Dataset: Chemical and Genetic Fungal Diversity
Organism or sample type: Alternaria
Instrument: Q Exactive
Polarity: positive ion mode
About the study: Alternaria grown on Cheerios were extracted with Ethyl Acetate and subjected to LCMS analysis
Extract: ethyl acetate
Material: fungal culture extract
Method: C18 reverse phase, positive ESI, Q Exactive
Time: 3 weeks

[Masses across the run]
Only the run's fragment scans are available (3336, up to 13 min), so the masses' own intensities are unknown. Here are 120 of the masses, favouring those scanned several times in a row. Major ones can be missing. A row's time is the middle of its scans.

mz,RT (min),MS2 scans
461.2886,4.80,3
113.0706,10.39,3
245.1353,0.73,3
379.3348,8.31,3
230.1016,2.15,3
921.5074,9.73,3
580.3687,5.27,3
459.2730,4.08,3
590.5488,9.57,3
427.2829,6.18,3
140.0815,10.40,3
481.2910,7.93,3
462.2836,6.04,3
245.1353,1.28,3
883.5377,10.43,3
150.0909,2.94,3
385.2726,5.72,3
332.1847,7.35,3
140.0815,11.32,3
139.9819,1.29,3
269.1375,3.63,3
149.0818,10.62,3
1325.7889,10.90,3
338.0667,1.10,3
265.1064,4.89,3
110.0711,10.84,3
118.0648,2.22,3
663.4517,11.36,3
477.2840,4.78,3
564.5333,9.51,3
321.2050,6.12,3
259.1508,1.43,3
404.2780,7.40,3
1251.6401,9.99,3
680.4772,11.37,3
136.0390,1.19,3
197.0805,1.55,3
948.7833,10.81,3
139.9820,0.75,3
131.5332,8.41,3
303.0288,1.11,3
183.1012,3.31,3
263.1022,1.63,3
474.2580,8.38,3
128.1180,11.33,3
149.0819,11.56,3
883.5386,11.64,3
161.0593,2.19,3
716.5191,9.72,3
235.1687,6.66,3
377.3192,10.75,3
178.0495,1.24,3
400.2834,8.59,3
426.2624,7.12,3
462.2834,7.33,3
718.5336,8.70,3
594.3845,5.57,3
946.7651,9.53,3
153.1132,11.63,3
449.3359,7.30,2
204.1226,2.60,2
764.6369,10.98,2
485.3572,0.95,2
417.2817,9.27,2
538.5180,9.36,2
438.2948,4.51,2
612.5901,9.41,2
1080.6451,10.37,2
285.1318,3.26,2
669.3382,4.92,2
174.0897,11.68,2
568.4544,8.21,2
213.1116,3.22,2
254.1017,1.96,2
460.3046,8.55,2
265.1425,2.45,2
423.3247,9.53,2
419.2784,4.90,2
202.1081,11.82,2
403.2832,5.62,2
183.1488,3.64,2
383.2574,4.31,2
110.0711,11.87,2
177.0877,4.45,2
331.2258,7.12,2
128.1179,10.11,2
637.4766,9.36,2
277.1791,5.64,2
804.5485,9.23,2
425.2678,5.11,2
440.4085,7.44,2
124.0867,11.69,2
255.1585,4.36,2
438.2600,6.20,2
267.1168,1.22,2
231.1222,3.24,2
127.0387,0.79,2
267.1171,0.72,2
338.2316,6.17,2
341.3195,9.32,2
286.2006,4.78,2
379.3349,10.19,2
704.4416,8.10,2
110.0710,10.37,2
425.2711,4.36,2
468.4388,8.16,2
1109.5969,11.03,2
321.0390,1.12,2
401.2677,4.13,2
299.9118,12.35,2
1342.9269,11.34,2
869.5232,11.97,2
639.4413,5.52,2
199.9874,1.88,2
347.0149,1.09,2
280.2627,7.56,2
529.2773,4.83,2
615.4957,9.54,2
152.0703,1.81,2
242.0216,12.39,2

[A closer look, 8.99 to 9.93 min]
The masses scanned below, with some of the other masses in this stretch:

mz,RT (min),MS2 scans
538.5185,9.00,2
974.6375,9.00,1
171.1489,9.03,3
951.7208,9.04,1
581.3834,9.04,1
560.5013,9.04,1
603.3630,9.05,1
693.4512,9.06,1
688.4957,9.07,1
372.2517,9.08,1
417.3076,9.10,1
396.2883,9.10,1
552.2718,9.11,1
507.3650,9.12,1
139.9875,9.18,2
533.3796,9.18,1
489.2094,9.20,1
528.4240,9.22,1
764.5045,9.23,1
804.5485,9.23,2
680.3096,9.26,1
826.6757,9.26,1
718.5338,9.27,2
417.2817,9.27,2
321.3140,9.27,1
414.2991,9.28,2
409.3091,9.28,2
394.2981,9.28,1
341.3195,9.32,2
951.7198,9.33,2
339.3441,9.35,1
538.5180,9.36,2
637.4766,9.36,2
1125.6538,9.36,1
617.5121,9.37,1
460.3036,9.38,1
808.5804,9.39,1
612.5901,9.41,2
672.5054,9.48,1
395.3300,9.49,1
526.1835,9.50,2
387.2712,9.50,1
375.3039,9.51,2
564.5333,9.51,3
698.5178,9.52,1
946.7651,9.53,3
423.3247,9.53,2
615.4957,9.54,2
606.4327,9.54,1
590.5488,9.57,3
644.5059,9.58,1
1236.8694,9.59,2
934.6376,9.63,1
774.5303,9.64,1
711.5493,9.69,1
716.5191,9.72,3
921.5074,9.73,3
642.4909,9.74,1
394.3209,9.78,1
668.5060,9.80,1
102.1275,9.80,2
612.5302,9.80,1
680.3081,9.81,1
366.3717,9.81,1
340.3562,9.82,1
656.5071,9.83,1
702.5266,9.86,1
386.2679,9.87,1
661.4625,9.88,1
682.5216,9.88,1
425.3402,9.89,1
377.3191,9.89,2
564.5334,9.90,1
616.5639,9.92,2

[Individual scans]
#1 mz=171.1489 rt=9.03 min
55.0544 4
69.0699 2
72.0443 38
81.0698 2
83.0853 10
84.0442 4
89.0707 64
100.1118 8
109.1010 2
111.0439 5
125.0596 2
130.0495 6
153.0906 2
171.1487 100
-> [M+H]+ of C9H18N2O; best candidate, uncertain: 3-Cyclohexyl-1,1-dimethylurea, CN(C)C(=O)NC1CCCCC1. Confidence 0.64.
Candidates for C9H18N2O [M+H]+, with the chance of each:
  3-Cyclohexyl-1,1-dimethylurea, CN(C)C(=O)NC1CCCCC1: 0.64
  not listed: 0.36
Peak assignments:
  55.0544: C4H7+
  72.0443: C3H6NO+
  83.0853: C6H11+
  84.0442: C4H6NO+
  89.0707: C3H9N2O+
  100.1118: C6H14N+
  171.1487: C9H19N2O+ (precursor)

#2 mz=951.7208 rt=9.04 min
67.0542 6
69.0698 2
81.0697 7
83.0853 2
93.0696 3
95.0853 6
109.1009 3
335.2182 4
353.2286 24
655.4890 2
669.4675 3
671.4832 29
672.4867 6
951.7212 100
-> Best ion formula, uncertain: C57H100NaO9+.
Peak assignments:
  67.0542: C5H7+
  69.0698: C5H9+
  81.0697: C6H9+
  83.0853: C6H11+
  93.0696: C7H9+
  95.0853: C7H11+
  109.1009: C8H13+
  335.2182: C18H32NaO4+
  353.2286: C18H34NaO5+
  655.4890: C39H68NaO6+
  669.4675: C39H66NaO7+
  671.4832: C39H68NaO7+
  951.7212: C57H100NaO9+ (precursor)

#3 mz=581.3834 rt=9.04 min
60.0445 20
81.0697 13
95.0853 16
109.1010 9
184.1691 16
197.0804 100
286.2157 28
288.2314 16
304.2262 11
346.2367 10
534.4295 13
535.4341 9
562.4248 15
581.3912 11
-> Best ion formula, uncertain: C36H53O6+. Another ion of the same compound would help confirm this.

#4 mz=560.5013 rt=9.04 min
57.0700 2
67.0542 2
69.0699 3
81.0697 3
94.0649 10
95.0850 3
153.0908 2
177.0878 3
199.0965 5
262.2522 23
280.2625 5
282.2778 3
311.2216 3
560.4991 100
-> Ion C36H66NO3+, likely [M+H]+ of C36H65NO3; structure open. Confidence 0.87.
Peak assignments:
  57.0700: C4H9+
  67.0542: C5H7+
  69.0699: C5H9+
  81.0697: C6H9+
  94.0649: C6H8N+
  95.0850: C7H11+
  153.0908: C9H13O2+
  262.2522: C18H32N+
  280.2625: C18H34NO+
  282.2778: C18H36NO+
  560.4991: C36H66NO3+ (precursor)

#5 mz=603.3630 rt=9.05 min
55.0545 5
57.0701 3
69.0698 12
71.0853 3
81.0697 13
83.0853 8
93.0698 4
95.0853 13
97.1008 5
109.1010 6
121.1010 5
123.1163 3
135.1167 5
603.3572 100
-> Fragments with one fitting formula: 135.1167 C10H15+, 123.1163 C9H15+, 121.1010 C9H13+, 109.1010 C8H13+, 97.1008 C7H13+, 95.0853 C7H11+, 93.0698 C7H9+, 83.0853 C6H11+, 81.0697 C6H9+, 71.0853 C5H11+, 69.0698 C5H9+, 57.0701 C4H9+, 55.0545 C4H7+. Ranked ion formulas (unconfirmed): C33H51N2O8+, score 0.22.

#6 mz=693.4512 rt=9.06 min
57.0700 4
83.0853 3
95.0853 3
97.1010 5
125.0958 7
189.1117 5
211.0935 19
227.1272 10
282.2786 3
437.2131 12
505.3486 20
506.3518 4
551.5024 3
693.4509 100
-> Best ion formula, uncertain: C37H66NaO10+.
Peak assignments:
  57.0700: C4H9+
  83.0853: C6H11+
  95.0853: C7H11+
  97.1010: C7H13+
  125.0958: C8H13O+
  189.1117: C9H17O4+
  211.0935: C9H16NaO4+
  227.1272: C12H19O4+
  437.2131: C21H34NaO8+
  505.3486: C28H50NaO6+
  693.4509: C37H66NaO10+ (precursor)

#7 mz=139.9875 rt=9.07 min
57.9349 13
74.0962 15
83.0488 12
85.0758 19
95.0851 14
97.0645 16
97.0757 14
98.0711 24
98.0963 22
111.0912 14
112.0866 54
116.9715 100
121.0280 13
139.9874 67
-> Unassigned.

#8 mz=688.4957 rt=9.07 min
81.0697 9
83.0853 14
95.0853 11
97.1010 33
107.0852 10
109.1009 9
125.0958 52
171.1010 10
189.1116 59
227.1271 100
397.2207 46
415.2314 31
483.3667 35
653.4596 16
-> Best ion formula, uncertain: C37H70NO10+.
Peak assignments:
  81.0697: C6H9+
  83.0853: C6H11+
  95.0853: C7H11+
  97.1010: C7H13+
  107.0852: C8H11+
  109.1009: C8H13+
  125.0958: C8H13O+
  171.1010: C9H15O3+
  189.1116: C9H17O4+
  227.1271: C12H19O4+
  415.2314: C21H35O8+
  483.3667: C28H51O6+
  653.4596: C37H65O9+

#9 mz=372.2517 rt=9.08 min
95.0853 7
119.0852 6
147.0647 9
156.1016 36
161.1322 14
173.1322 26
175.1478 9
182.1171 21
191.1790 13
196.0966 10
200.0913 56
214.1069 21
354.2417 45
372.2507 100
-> Mass differences fit H2O to 354.2417. Fragments with one fitting formula: 173.1322 C13H17+, 161.1322 C12H17+, 156.1016 C8H14NO2+, 147.0647 C6H11O4+, 119.0852 C9H11+, 95.0853 C7H11+.

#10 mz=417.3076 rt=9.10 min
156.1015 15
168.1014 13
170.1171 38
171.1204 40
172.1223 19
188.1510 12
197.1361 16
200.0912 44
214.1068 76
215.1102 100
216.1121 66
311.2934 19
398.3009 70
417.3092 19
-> Fragments with one fitting formula: 170.1171 C9H16NO2+, 156.1015 C8H14NO2+.

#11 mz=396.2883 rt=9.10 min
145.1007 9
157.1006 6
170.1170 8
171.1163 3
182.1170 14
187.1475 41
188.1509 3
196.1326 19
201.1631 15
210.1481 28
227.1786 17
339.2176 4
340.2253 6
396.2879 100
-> Mass differences fit C4H8 to 340.2253. Ranked ion formulas (unconfirmed): C26H38NO2+, score 0.90. If C26H38NO2+: fragments: 340.2253 C22H30NO2+, 227.1786 C17H23+, 210.1481 C12H20NO2+, 201.1631 C15H21+, 196.1326 C11H18NO2+, 187.1475 C14H19+, 182.1170 C10H16NO2+, 171.1163 C13H15+, 170.1170 C9H16NO2+, 157.1006 C12H13+, 145.1007 C11H13+.

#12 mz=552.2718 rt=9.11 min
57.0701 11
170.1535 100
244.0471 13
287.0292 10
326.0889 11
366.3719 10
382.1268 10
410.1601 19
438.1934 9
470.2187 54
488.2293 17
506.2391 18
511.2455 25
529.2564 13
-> Fragments with one fitting formula: 170.1535 C10H20NO+, 57.0701 C4H9+.

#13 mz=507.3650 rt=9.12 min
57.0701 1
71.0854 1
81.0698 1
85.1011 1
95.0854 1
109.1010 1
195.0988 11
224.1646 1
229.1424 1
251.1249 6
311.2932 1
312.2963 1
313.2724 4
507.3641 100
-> Best ion formula, uncertain: C28H52NaO6+.
Peak assignments:
  57.0701: C4H9+
  71.0854: C5H11+
  81.0698: C6H9+
  85.1011: C6H13+
  95.0854: C7H11+
  109.1010: C8H13+
  195.0988: C9H16NaO3+
  229.1424: C12H21O4+
  251.1249: C12H20NaO4+
  311.2932: C20H39O2+
  313.2724: C19H37O3+
  507.3641: C28H52NaO6+ (precursor)

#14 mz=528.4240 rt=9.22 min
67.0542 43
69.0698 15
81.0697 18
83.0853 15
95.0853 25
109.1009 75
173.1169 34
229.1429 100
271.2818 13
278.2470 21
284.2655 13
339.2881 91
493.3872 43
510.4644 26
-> Composition C30H58NO6+; not identified further. Confidence 1.00.
Peak assignments:
  67.0542: C5H7+
  69.0698: C5H9+
  81.0697: C6H9+
  83.0853: C6H11+
  95.0853: C7H11+
  109.1009: C8H13+
  173.1169: C9H17O3+
  229.1429: C12H21O4+
  278.2470: C18H32NO+
  339.2881: C21H39O3+
  493.3872: C30H53O5+

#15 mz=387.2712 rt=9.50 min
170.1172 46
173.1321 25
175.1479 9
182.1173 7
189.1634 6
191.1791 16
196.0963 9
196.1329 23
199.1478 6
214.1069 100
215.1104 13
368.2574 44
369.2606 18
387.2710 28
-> Ion C24H36NO3+, likely [M+H]+ of C24H35NO3; structure open. What was isolated is the M+1 isotope of that ion. Confidence 0.85.

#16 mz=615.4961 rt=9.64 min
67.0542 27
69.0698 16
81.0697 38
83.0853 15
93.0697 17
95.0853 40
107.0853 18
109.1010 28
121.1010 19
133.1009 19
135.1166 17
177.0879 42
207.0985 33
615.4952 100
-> Composition C39H67O5+; not identified further. A better scan would help confirm this. Confidence 0.98.
Peak assignments:
  67.0542: C5H7+
  69.0698: C5H9+
  81.0697: C6H9+
  83.0853: C6H11+
  93.0697: C7H9+
  95.0853: C7H11+
  107.0853: C8H11+
  109.1010: C8H13+
  121.1010: C9H13+
  133.1009: C10H13+
  135.1166: C10H15+
  615.4952: C39H67O5+ (precursor)

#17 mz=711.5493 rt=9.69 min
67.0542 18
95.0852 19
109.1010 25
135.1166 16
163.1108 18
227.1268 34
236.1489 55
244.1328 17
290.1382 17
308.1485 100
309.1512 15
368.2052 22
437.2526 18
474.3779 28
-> Ion C40H75N2O8+, likely [M+NH4]+ of C40H71NO8; structure open. Confidence 0.93.
Peak assignments:
  67.0542: C5H7+
  95.0852: C7H11+
  109.1010: C8H13+
  135.1166: C10H15+
  163.1108: C11H15O+
  227.1268: C12H19O4+
  236.1489: C10H22NO5+
  244.1328: C15H18NO2+
  290.1382: C16H20NO4+
  308.1485: C16H22NO5+
  368.2052: C19H30NO6+
  474.3779: C26H52NO6+

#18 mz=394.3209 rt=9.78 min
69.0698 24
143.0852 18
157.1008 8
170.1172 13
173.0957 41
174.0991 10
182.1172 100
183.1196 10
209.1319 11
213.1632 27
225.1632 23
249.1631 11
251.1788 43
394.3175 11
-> Fragments with one fitting formula: 170.1172 C9H16NO2+, 157.1008 C12H13+, 143.0852 C11H11+, 69.0698 C5H9+.

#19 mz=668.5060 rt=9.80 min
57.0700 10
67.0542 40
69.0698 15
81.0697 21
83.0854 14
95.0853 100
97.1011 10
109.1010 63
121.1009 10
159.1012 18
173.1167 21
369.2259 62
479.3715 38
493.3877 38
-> Best ion formula, uncertain: C38H70NO8+.
Peak assignments:
  57.0700: C4H9+
  67.0542: C5H7+
  69.0698: C5H9+
  81.0697: C6H9+
  83.0854: C6H11+
  95.0853: C7H11+
  97.1011: C7H13+
  109.1010: C8H13+
  121.1009: C9H13+
  159.1012: C8H15O3+
  173.1167: C9H17O3+
  369.2259: C20H33O6+
  479.3715: C29H51O5+
  493.3877: C30H53O5+

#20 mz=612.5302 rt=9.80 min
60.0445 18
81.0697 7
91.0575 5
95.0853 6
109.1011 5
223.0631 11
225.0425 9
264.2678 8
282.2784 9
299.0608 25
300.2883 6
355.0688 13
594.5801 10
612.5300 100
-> Ion C38H71NNaO3+, likely [M+Na]+ of C38H71NO3; structure open. Another ion of the same compound would help confirm this. Confidence 0.81.
Peak assignments:
  60.0445: C2H6NO+
  81.0697: C6H9+
  95.0853: C7H11+
  109.1011: C8H13+
  264.2678: C18H34N+
  282.2784: C18H36NO+
  300.2883: C18H38NO2+
  612.5300: C38H71NNaO3+ (precursor)

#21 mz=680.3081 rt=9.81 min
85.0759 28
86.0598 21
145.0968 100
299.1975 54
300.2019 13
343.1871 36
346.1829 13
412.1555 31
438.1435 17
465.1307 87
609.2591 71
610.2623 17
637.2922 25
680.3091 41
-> Fragments with one fitting formula: 145.0968 C6H13N2O2+, 86.0598 C4H8NO+, 85.0759 C4H9N2+.

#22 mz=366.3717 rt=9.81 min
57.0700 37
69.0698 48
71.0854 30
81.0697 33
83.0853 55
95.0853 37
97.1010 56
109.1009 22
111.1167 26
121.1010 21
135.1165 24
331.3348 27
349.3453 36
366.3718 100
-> Ion C24H48NO+, likely [M+H]+ of C24H47NO; structure open. Confidence 0.95.
Peak assignments:
  57.0700: C4H9+
  69.0698: C5H9+
  71.0854: C5H11+
  81.0697: C6H9+
  83.0853: C6H11+
  95.0853: C7H11+
  97.1010: C7H13+
  109.1009: C8H13+
  111.1167: C8H15+
  121.1010: C9H13+
  135.1165: C10H15+
  331.3348: C24H43+
  349.3453: C24H45O+
  366.3718: C24H48NO+ (precursor)

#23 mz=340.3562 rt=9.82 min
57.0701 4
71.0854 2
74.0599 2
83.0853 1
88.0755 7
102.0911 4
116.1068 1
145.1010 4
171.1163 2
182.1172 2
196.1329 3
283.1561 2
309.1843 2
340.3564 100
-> [M+H]+ of C22H45NO; a weak lead is Docosanamide, CCCCCCCCCCCCCCCCCCCCCC(N)=O or something close to it. Confidence 0.51.
Candidates for C22H45NO [M+H]+, with the chance of each:
  Docosanamide, CCCCCCCCCCCCCCCCCCCCCC(N)=O: 0.39
  not listed: 0.61
Peak assignments:
  57.0701: C4H9+
  71.0854: C5H11+
  74.0599: C3H8NO+
  83.0853: C6H11+
  88.0755: C4H10NO+
  102.0911: C5H12NO+
  116.1068: C6H14NO+
  340.3564: C22H46NO+ (precursor)

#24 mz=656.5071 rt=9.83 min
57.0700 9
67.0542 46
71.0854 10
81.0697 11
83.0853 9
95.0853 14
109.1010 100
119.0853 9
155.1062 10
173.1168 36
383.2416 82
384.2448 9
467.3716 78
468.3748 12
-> Best ion formula, uncertain: C37H70NO8+.
Peak assignments:
  57.0700: C4H9+
  67.0542: C5H7+
  71.0854: C5H11+
  81.0697: C6H9+
  83.0853: C6H11+
  95.0853: C7H11+
  109.1010: C8H13+
  119.0853: C9H11+
  155.1062: C9H15O2+
  173.1168: C9H17O3+
  383.2416: C21H35O6+
  467.3716: C28H51O5+

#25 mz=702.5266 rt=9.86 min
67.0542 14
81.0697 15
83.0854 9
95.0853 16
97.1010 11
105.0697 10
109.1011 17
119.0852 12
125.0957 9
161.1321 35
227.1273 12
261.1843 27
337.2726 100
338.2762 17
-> Best ion formula, uncertain: C42H72NO7+. Another ion of the same compound would help confirm this. Confidence 0.51.
Peak assignments:
  67.0542: C5H7+
  81.0697: C6H9+
  83.0854: C6H11+
  95.0853: C7H11+
  97.1010: C7H13+
  105.0697: C8H9+
  109.1011: C8H13+
  119.0852: C9H11+
  125.0957: C8H13O+
  161.1321: C12H17+
  227.1273: C12H19O4+
  261.1843: C17H25O2+
  337.2726: C21H37O3+

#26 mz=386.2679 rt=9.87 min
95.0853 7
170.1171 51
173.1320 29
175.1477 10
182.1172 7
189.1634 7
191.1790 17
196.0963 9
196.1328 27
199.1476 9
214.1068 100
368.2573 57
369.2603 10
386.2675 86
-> Ion C24H36NO3+, likely [M+H]+ of C24H35NO3; structure open. Confidence 0.92.
Peak assignments:
  95.0853: C7H11+
  170.1171: C9H16NO2+
  173.1320: C13H17+
  175.1477: C13H19+
  182.1172: C10H16NO2+
  189.1634: C14H21+
  191.1790: C14H23+
  196.0963: C10H14NO3+
  196.1328: C11H18NO2+
  199.1476: C15H19+
  368.2573: C24H34NO2+
  386.2675: C24H36NO3+ (precursor)

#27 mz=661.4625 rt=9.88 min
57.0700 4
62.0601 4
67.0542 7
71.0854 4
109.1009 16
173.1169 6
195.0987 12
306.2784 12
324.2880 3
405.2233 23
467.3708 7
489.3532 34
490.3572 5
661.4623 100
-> Best ion formula, uncertain: C37H66NaO8+.
Peak assignments:
  57.0700: C4H9+
  67.0542: C5H7+
  71.0854: C5H11+
  109.1009: C8H13+
  173.1169: C9H17O3+
  195.0987: C9H16NaO3+
  405.2233: C21H34NaO6+
  489.3532: C28H50NaO5+
  661.4623: C37H66NaO8+ (precursor)

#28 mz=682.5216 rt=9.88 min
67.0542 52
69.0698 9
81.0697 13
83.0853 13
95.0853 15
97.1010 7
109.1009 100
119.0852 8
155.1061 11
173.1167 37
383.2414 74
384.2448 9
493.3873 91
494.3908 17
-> Best ion formula, uncertain: C39H72NO8+.
Peak assignments:
  67.0542: C5H7+
  69.0698: C5H9+
  81.0697: C6H9+
  83.0853: C6H11+
  95.0853: C7H11+
  97.1010: C7H13+
  109.1009: C8H13+
  119.0852: C9H11+
  155.1061: C9H15O2+
  173.1167: C9H17O3+
  383.2414: C21H35O6+
  493.3873: C30H53O5+

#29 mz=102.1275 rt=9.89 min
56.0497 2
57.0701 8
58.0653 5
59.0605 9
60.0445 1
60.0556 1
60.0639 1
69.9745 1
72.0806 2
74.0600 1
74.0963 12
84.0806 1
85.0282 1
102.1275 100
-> [M+H]+ of C6H15N; best candidate, uncertain: Triethylamine, CCN(CC)CC. Confidence 0.61.
Candidates for C6H15N [M+H]+, with the chance of each:
  Triethylamine, CCN(CC)CC: 0.61
  N,N-dimethylbutylamine, CCCCN(C)C: 0.04
  hexylamine, CCCCCCN: 0.03
  not listed: 0.32
Peak assignments:
  57.0701: C4H9+
  58.0653: C3H8N+
  72.0806: C4H10N+
  74.0963: C4H12N+
  102.1275: C6H16N+ (precursor)

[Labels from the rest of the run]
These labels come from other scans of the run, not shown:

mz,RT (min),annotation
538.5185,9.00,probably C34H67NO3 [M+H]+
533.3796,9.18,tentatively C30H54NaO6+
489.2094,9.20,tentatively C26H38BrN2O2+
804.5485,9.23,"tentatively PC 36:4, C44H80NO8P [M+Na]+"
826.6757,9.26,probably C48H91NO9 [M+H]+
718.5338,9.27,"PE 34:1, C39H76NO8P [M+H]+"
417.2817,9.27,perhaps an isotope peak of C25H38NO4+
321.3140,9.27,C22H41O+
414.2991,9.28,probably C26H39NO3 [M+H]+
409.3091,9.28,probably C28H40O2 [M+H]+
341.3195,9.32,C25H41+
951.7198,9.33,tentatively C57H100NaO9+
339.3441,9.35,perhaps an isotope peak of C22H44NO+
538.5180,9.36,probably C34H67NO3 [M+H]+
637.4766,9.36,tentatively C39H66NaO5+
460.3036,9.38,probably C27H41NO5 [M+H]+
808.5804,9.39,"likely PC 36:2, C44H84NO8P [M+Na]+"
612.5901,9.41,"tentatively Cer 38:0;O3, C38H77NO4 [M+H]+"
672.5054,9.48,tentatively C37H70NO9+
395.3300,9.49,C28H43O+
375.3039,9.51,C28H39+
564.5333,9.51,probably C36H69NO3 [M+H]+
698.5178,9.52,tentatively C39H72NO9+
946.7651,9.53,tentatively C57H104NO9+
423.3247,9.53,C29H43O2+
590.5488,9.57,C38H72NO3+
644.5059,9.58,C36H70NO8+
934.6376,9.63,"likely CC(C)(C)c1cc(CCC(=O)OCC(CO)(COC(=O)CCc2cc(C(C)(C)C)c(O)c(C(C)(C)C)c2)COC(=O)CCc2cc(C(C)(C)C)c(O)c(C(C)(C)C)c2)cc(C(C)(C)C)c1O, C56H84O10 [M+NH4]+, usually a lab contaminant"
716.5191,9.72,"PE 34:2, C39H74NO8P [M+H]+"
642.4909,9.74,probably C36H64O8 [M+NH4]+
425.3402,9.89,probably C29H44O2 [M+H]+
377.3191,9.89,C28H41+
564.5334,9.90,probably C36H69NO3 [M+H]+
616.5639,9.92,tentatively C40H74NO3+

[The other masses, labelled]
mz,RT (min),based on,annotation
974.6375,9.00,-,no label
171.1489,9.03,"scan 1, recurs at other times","tentatively 3-Cyclohexyl-1,1-dimethylurea, C9H18N2O [M+H]+ (perhaps background, or a peak's tail)"
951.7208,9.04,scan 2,tentatively C57H100NaO9+
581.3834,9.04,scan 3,tentatively C36H53O6+
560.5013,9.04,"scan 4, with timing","probably C36H65NO3 [M+H]+, though it may just be [M+Na]+ of the molecule that gives 538.5185 (C34H67NO3)"
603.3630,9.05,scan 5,no label
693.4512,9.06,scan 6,tentatively C37H66NaO10+
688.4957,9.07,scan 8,tentatively C37H70NO10+
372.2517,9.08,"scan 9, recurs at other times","no label (perhaps background, or a peak's tail)"
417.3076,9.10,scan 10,no label
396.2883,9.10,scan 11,no label
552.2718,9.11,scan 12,no label
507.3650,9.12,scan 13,tentatively C28H52NaO6+
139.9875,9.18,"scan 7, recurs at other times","no label (perhaps background, or a peak's tail)"
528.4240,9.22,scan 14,C30H58NO6+
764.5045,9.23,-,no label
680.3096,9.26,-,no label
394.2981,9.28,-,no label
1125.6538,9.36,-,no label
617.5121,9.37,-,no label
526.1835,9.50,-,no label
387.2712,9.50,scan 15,perhaps an isotope peak of C24H36NO3+
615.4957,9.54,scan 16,probably C39H67O5+
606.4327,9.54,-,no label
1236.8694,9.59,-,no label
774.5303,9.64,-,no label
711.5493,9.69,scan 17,probably C40H71NO8 [M+NH4]+
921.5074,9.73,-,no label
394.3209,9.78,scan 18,no label
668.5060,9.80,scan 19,tentatively C38H70NO8+
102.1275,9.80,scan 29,"tentatively Triethylamine, C6H15N [M+H]+, usually a lab contaminant"
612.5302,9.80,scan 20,probably C38H71NO3 [M+Na]+
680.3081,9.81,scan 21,no label
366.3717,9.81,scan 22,probably C24H47NO [M+H]+
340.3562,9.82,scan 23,"tentatively Docosanamide or an isomer, C22H45NO [M+H]+, usually a lab contaminant"
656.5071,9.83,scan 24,tentatively C37H70NO8+
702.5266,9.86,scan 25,tentatively C42H72NO7+
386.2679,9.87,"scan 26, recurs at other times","probably C24H35NO3 [M+H]+ (perhaps background, or a peak's tail)"
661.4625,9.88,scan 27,tentatively C37H66NaO8+
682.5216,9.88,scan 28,tentatively C39H72NO8+